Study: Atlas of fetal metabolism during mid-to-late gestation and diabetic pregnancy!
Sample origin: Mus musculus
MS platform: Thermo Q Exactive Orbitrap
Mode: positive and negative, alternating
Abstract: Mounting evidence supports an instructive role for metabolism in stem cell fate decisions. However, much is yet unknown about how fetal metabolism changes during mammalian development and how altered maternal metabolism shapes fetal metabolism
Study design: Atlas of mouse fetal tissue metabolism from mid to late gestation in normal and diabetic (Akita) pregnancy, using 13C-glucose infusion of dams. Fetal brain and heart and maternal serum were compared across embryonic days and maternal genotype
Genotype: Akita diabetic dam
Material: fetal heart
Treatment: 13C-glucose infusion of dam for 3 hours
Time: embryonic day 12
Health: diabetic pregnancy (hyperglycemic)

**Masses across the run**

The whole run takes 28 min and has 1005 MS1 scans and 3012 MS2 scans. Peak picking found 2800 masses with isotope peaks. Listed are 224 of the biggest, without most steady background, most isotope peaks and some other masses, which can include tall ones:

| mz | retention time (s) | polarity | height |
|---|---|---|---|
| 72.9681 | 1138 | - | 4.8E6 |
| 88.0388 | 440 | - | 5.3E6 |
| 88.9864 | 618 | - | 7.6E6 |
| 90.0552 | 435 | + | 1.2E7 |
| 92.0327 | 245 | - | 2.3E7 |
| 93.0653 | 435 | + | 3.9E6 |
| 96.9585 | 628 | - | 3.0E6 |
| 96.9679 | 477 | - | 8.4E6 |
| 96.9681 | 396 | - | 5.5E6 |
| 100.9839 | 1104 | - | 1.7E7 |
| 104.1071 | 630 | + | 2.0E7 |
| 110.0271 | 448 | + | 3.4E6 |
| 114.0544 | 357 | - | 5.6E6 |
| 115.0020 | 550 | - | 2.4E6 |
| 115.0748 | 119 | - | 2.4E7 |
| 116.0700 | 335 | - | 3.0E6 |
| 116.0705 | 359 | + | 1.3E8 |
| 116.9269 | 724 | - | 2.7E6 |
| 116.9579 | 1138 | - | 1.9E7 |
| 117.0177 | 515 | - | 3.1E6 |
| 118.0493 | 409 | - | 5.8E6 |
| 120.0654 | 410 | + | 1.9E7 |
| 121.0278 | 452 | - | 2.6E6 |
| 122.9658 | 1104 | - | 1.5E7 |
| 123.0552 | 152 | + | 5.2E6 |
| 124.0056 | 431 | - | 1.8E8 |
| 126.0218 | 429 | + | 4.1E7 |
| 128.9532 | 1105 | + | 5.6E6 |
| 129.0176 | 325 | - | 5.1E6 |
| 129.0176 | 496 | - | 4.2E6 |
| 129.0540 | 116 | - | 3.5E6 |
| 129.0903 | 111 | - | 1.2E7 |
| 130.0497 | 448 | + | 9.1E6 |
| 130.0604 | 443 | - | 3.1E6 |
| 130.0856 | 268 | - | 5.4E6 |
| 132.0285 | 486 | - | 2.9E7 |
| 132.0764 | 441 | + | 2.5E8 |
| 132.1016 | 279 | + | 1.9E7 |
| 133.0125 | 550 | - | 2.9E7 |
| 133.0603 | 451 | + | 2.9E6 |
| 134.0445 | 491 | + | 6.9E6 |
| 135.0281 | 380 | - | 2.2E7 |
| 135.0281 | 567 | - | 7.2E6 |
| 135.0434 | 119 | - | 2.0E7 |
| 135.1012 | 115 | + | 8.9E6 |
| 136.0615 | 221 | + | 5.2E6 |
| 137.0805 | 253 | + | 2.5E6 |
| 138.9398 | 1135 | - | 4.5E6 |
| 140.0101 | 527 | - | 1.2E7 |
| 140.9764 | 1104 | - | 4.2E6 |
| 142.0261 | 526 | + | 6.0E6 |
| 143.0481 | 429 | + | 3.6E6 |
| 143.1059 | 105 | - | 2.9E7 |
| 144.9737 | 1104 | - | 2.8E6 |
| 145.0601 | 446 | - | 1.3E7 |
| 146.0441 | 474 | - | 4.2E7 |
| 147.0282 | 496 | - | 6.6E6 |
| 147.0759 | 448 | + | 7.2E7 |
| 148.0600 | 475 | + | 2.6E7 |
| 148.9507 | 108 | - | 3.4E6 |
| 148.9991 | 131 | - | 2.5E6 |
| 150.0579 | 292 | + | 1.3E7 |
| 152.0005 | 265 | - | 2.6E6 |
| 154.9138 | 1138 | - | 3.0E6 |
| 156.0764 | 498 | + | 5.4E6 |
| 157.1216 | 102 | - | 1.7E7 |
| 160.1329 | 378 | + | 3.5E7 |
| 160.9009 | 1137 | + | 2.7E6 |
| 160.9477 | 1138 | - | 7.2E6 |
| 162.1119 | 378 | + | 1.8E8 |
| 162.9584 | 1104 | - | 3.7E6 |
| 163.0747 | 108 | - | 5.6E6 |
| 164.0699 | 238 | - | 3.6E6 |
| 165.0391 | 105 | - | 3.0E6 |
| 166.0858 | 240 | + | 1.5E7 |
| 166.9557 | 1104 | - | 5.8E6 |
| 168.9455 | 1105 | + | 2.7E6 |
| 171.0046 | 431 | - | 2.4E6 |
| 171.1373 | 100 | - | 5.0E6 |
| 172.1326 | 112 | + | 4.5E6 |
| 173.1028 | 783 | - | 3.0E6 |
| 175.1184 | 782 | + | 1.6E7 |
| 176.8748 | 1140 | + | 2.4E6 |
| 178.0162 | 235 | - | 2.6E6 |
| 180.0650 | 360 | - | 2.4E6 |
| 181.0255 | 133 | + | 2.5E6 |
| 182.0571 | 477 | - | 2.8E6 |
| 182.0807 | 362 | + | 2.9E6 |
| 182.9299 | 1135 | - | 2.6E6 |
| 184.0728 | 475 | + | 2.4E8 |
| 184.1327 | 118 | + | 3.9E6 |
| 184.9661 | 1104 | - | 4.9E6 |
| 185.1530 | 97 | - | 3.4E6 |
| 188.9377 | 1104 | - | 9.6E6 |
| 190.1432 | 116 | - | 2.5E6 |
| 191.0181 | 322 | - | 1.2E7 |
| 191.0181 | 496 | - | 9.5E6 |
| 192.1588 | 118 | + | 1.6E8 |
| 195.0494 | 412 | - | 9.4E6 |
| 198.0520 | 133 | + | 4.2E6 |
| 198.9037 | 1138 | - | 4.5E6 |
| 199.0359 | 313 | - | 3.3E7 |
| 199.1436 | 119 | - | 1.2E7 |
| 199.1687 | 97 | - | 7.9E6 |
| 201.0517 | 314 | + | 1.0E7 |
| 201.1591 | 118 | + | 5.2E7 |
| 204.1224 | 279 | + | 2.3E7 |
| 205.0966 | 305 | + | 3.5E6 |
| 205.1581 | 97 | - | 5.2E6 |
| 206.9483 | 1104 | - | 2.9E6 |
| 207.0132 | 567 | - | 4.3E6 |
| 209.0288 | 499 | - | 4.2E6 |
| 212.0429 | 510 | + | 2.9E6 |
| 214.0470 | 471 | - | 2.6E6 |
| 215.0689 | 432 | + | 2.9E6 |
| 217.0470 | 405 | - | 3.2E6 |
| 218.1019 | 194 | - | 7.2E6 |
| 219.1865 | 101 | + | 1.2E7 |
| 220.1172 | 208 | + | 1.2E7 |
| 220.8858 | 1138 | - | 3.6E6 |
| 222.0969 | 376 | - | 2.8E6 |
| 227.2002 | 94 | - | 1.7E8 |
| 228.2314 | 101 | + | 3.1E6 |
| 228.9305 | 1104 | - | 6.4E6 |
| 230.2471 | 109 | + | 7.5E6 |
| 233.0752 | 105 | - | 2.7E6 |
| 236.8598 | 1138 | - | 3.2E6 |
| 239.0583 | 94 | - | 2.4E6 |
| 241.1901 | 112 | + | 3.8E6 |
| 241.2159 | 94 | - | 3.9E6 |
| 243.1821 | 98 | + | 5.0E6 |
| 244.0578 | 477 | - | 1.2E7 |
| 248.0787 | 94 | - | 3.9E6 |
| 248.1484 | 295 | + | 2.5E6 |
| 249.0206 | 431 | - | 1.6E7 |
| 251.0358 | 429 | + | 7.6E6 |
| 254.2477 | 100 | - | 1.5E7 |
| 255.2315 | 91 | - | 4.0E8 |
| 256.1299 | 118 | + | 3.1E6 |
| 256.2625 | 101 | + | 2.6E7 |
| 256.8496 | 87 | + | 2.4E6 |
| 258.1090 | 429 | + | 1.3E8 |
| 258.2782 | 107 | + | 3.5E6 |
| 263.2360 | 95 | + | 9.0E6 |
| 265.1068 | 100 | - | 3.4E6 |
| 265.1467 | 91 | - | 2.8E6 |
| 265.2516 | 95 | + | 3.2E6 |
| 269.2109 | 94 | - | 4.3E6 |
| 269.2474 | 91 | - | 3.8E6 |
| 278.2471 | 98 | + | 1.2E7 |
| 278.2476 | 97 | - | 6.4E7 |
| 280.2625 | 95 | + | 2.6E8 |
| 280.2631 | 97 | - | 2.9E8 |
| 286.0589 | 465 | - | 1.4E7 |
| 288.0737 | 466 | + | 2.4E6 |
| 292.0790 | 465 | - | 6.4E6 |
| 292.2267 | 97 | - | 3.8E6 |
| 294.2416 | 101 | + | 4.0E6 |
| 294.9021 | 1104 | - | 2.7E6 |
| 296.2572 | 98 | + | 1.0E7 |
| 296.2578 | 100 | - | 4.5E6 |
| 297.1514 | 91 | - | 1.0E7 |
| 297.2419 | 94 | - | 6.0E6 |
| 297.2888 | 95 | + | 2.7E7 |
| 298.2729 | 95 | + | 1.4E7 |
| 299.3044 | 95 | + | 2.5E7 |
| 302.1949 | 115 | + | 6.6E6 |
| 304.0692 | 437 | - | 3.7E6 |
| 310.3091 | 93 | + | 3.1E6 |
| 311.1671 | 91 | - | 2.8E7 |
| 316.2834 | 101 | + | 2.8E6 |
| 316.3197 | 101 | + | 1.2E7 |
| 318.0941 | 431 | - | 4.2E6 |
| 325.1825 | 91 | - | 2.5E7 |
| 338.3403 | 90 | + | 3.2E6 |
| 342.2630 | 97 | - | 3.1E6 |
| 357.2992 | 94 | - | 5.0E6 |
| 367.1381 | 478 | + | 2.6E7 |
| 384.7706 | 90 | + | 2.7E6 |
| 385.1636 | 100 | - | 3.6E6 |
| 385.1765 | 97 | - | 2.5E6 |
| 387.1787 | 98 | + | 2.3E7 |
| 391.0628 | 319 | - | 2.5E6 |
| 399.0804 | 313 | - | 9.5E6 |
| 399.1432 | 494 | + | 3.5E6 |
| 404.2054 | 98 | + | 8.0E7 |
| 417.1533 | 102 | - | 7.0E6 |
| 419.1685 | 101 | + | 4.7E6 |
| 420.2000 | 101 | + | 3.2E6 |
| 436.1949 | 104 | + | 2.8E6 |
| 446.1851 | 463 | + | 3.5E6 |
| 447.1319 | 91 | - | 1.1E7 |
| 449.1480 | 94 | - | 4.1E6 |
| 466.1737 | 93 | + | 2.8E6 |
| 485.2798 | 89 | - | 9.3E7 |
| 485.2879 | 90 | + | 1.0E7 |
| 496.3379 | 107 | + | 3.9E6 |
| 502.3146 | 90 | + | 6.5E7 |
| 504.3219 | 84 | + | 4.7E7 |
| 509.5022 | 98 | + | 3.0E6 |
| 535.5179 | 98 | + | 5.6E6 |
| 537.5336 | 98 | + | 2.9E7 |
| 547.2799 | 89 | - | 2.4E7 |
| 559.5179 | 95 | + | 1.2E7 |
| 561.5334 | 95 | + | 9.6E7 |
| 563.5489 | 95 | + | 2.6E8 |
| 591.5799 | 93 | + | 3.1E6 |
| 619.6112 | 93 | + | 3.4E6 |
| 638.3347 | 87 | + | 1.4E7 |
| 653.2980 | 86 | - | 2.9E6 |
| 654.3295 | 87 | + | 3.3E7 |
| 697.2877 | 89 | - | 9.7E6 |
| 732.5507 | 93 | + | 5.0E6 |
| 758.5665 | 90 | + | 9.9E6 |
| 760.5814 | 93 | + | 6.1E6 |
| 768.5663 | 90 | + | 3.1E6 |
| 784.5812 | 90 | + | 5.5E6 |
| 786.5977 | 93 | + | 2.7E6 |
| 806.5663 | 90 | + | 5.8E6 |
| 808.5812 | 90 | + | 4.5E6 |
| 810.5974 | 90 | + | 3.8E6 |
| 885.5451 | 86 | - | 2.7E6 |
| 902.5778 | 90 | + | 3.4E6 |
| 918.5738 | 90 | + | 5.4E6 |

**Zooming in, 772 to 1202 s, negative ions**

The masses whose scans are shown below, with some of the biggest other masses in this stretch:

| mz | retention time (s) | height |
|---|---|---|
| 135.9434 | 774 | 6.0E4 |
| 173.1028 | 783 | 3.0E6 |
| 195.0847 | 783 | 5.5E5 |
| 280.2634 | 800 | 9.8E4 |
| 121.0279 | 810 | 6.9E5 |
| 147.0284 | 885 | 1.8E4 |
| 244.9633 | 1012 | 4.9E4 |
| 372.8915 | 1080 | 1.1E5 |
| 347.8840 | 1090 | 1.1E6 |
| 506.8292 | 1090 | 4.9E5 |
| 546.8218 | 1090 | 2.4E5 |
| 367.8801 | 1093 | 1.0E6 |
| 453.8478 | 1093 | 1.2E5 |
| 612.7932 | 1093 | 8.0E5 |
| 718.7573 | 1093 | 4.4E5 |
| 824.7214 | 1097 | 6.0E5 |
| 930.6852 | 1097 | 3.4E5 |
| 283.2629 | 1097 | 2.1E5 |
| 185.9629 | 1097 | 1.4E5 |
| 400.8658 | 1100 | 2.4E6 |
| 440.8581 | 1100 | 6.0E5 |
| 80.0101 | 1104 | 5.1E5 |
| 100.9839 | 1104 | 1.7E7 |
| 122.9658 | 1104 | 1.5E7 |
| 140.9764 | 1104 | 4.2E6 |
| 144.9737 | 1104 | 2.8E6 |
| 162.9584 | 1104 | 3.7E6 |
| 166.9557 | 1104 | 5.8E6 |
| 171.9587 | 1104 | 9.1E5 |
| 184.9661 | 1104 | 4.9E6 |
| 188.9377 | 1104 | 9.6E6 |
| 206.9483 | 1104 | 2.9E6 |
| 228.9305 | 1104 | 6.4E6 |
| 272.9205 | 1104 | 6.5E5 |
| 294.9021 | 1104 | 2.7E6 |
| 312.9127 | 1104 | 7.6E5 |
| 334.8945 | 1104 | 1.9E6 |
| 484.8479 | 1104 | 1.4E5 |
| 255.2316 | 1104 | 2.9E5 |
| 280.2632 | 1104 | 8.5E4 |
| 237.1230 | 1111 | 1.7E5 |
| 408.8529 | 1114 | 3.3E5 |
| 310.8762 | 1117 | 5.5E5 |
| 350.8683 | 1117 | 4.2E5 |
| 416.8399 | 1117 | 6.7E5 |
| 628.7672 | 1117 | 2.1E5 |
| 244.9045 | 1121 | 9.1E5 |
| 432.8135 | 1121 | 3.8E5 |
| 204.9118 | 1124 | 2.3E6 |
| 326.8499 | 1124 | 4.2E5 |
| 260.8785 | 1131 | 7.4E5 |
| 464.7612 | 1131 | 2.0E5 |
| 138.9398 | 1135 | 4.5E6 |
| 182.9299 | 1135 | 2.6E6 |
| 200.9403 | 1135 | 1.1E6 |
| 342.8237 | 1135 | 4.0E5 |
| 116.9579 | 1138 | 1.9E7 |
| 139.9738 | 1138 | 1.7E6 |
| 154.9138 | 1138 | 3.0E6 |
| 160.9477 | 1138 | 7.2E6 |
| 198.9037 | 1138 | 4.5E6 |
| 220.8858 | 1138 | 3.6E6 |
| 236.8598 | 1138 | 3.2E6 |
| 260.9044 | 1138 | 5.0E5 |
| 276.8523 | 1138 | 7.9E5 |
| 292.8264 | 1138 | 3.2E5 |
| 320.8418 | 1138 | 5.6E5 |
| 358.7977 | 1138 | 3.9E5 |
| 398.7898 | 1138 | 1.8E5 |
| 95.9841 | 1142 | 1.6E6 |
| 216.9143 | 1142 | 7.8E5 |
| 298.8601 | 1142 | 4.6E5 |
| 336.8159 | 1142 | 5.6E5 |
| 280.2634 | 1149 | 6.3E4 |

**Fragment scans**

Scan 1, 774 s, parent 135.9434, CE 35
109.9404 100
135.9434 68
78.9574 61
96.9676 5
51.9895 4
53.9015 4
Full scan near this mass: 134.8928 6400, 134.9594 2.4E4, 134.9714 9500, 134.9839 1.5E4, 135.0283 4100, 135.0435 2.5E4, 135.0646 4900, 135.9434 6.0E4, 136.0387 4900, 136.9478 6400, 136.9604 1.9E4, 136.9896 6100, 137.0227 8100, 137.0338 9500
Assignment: Likely inorganic or metal-containing ion. Confidence 0.80.

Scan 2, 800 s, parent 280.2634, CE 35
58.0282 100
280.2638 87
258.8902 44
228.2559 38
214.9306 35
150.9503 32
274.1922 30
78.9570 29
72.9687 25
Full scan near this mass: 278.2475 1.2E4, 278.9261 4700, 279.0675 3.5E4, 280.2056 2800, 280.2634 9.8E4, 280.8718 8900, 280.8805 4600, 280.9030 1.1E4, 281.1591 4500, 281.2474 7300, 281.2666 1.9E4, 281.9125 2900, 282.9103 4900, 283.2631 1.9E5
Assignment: Ion formula probably C18H34NO-. This scan alone may not settle the call. Much of the strong signal is not assigned to this ion.

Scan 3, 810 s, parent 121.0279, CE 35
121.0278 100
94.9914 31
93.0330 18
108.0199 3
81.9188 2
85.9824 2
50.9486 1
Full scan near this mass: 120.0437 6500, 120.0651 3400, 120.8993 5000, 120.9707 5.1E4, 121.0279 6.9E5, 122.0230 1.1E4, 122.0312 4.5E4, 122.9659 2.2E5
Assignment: Mass differences fit CO to 93.0330. Low-mass fragments fit 108.0199 C4H2N3O-. Formula: undetermined. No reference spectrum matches.

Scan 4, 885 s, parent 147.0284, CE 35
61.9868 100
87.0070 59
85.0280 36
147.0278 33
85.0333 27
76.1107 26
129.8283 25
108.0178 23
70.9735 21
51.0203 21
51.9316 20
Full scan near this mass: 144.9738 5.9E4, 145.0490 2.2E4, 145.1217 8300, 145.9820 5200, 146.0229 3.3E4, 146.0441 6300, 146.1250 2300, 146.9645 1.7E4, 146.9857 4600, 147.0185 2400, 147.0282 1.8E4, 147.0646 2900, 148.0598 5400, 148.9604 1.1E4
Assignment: Composition C5H7O5-; not identified further. This scan alone may not settle the call. Much of the strong signal is not assigned to this ion. The spectrum may be mixed.

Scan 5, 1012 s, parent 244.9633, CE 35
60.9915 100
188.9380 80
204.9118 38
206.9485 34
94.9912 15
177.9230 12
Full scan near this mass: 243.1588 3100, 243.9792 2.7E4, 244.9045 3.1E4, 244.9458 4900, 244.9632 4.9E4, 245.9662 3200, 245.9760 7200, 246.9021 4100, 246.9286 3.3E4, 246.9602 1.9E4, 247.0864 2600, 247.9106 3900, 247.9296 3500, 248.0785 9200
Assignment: Likely inorganic or metal-containing ion. Confidence 0.80.

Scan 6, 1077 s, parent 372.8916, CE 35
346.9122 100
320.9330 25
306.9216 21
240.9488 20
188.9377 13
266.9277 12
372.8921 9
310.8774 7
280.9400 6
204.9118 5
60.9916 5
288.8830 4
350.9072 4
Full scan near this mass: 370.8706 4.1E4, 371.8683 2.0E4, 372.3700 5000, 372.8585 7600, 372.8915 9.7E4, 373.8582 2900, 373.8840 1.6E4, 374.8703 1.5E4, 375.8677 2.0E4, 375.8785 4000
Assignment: Likely inorganic or metal-containing ion. Confidence 0.80.

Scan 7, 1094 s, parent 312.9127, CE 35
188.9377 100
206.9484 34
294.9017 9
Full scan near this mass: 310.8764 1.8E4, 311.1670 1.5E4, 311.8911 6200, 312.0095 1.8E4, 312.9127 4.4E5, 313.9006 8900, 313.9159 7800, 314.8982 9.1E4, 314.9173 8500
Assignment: Likely inorganic or metal-containing ion. Confidence 0.80.

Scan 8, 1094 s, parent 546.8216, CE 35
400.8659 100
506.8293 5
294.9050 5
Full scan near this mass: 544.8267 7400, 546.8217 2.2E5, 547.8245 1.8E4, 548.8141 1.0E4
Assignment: Likely inorganic or metal-containing ion. Confidence 0.80.

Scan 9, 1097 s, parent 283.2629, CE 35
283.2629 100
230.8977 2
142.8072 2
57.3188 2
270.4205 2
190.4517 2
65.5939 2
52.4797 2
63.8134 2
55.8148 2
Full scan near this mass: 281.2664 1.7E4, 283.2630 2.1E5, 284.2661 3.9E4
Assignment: Ion formula probably C18H35O2-. This scan alone may not settle the call.

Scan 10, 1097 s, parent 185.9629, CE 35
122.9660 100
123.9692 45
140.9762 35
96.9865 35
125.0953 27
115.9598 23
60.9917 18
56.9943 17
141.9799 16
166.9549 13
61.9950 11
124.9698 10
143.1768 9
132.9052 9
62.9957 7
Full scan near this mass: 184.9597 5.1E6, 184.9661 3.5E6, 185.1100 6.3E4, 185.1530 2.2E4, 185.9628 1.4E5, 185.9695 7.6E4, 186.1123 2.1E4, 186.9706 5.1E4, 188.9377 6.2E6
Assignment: Likely inorganic or metal-containing ion. Confidence 0.80.

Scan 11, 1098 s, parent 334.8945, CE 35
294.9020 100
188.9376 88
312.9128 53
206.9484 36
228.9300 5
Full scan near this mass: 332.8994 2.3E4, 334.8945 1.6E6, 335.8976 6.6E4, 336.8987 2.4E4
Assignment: Likely inorganic or metal-containing ion. Confidence 0.80.

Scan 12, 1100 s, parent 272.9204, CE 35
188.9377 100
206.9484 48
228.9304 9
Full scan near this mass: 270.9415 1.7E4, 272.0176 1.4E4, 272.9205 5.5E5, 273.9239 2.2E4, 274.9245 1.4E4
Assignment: Likely inorganic or metal-containing ion. Confidence 0.80.

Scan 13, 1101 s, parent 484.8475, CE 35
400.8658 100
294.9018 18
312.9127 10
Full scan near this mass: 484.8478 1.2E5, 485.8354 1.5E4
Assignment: Likely inorganic or metal-containing ion. Confidence 0.80.

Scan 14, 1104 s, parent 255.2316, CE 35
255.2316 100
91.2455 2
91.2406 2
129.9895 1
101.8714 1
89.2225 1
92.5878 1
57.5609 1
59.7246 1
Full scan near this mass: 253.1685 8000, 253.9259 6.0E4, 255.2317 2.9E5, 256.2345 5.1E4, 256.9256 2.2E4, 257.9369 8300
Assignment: Ion formula probably C16H31O2-. This scan alone may not settle the call.

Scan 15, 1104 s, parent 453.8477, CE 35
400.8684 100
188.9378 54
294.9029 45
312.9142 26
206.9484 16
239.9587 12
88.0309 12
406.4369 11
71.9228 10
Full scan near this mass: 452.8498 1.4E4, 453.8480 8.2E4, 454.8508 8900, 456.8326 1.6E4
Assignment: Likely inorganic or metal-containing ion. Confidence 0.80.

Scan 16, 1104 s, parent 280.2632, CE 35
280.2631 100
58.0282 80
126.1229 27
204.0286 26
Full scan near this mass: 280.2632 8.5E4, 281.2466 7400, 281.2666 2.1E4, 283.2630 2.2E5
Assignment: Ion formula probably C18H34NO-.

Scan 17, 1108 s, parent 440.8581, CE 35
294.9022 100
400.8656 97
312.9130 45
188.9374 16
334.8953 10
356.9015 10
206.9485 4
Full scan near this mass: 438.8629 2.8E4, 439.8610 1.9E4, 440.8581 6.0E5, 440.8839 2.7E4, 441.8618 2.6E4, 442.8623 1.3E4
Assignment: Likely inorganic or metal-containing ion. Confidence 0.80.

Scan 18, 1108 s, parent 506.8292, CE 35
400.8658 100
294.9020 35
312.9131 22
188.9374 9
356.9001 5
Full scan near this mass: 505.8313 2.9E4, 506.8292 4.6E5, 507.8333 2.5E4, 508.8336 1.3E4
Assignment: Likely inorganic or metal-containing ion. Confidence 0.80.

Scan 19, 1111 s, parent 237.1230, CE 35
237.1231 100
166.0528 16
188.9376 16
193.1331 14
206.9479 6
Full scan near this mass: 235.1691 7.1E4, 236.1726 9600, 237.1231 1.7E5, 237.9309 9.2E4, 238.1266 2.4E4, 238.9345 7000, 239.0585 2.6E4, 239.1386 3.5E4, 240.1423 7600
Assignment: Ion formula probably C12H17N2O3-. This scan alone may not settle the call.

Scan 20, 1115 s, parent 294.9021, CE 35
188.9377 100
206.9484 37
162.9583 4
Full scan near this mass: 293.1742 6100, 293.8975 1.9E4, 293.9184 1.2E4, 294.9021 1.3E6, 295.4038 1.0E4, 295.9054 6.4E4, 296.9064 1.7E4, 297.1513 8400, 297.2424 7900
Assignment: Likely inorganic or metal-containing ion. Confidence 0.80.

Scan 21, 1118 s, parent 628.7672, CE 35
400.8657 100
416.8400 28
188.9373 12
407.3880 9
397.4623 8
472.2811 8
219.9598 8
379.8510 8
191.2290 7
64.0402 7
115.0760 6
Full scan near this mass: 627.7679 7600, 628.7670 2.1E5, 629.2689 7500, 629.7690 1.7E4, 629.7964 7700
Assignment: Likely inorganic or metal-containing ion. This scan alone may not settle the call. Confidence 0.78.

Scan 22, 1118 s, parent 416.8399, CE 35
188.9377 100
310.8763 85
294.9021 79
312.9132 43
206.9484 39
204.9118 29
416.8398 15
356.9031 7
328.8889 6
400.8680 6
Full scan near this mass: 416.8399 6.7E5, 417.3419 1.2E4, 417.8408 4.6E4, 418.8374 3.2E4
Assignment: Likely inorganic or metal-containing ion. Confidence 0.80.

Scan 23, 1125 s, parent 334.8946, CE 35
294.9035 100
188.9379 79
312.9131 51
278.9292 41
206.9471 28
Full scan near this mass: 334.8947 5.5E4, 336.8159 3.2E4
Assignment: Likely inorganic or metal-containing ion. Confidence 0.80.

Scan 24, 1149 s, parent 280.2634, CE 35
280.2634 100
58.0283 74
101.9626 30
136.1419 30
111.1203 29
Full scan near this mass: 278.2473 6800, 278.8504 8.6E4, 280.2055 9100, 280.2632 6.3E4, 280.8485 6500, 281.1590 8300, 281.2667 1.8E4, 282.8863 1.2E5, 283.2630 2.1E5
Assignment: Ion formula probably C18H34NO-.

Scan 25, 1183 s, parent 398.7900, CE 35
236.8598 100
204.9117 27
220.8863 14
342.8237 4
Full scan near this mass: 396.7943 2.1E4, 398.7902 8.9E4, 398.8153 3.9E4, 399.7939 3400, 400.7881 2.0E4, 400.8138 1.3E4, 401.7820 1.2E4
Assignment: Likely inorganic or metal-containing ion. Confidence 0.80.

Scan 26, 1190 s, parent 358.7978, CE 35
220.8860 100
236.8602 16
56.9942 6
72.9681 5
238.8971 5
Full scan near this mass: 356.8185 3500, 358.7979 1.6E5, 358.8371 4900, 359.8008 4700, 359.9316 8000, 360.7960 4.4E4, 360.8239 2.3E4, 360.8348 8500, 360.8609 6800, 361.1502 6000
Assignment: Likely inorganic or metal-containing ion. Confidence 0.80.

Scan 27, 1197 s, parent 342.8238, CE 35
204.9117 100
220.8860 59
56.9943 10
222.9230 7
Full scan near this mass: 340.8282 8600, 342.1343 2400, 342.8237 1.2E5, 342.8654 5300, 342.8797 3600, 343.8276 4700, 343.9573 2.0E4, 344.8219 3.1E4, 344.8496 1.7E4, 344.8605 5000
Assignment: Likely inorganic or metal-containing ion. Confidence 0.80.

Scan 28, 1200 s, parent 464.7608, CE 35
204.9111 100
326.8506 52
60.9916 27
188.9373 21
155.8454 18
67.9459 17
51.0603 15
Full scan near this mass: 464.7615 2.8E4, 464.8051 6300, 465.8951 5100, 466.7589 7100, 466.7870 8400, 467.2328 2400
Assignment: Likely inorganic or metal-containing ion. Confidence 0.65.

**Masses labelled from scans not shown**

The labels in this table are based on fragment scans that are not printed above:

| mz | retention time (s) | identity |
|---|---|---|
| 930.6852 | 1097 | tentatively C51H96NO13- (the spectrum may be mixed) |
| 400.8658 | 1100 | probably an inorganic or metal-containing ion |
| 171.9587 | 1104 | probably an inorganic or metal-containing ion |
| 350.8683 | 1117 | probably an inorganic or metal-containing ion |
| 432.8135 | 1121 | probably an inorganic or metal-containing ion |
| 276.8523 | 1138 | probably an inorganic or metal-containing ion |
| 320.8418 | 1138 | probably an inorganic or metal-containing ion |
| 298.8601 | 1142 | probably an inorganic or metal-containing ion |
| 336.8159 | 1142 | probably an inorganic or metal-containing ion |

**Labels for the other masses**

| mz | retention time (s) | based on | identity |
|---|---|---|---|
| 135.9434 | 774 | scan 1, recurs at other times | probably an inorganic or metal-containing ion (perhaps background, or a peak's tail) |
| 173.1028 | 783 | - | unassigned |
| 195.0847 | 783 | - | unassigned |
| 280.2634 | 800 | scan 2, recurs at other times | tentatively C18H34NO- (the spectrum may be mixed) (perhaps background, or a peak's tail) |
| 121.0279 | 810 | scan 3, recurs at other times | unassigned (perhaps background, or a peak's tail) |
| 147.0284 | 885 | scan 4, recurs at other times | probably C5H7O5- (the spectrum may be mixed) (perhaps background, or a peak's tail) |
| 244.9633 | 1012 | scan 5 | probably an inorganic or metal-containing ion |
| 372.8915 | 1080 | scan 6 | probably an inorganic or metal-containing ion |
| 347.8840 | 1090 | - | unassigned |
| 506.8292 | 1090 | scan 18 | probably an inorganic or metal-containing ion |
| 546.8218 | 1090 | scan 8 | probably an inorganic or metal-containing ion |
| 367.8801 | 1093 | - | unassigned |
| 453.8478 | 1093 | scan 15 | probably an inorganic or metal-containing ion |
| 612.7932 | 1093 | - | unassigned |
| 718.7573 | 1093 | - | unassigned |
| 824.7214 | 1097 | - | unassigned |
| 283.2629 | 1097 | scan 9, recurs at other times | tentatively C18H35O2- (perhaps background, or a peak's tail) |
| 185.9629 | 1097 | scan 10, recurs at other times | probably an inorganic or metal-containing ion (perhaps background, or a peak's tail) |
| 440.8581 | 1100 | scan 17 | probably an inorganic or metal-containing ion |
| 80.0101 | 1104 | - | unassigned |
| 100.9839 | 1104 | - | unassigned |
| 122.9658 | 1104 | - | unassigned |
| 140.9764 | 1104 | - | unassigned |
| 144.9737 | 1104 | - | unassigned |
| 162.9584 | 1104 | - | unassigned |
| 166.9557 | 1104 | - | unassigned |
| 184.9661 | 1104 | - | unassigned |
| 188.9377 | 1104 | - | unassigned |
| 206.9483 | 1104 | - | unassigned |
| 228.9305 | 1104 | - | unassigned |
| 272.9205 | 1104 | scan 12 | probably an inorganic or metal-containing ion |
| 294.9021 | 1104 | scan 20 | probably an inorganic or metal-containing ion |
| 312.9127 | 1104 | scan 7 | probably an inorganic or metal-containing ion |
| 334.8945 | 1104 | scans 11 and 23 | probably an inorganic or metal-containing ion |
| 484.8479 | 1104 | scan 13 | probably an inorganic or metal-containing ion |
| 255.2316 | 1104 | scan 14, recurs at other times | tentatively C16H31O2- (perhaps background, or a peak's tail) |
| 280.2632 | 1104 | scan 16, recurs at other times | tentatively C18H34NO- (perhaps background, or a peak's tail) |
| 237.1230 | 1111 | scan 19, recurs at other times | tentatively C12H17N2O3- (perhaps background, or a peak's tail) |
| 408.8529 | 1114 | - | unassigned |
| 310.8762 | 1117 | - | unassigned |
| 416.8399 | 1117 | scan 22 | probably an inorganic or metal-containing ion |
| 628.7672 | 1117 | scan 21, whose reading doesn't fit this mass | unassigned |
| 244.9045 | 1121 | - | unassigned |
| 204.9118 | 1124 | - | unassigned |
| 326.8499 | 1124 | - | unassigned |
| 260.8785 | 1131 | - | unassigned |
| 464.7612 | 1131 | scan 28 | probably an inorganic or metal-containing ion |
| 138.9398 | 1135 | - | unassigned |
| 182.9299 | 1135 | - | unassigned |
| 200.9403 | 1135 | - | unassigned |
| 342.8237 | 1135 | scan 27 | probably an inorganic or metal-containing ion |
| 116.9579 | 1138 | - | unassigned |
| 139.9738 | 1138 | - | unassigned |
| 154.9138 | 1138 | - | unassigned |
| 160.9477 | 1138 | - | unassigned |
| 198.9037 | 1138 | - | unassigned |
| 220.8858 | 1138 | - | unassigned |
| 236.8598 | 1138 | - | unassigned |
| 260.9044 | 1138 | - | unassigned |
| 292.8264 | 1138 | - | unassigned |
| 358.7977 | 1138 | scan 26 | probably an inorganic or metal-containing ion |
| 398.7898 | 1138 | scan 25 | probably an inorganic or metal-containing ion |
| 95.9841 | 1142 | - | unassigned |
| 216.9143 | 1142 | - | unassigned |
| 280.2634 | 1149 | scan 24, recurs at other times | tentatively C18H34NO- (perhaps background, or a peak's tail) |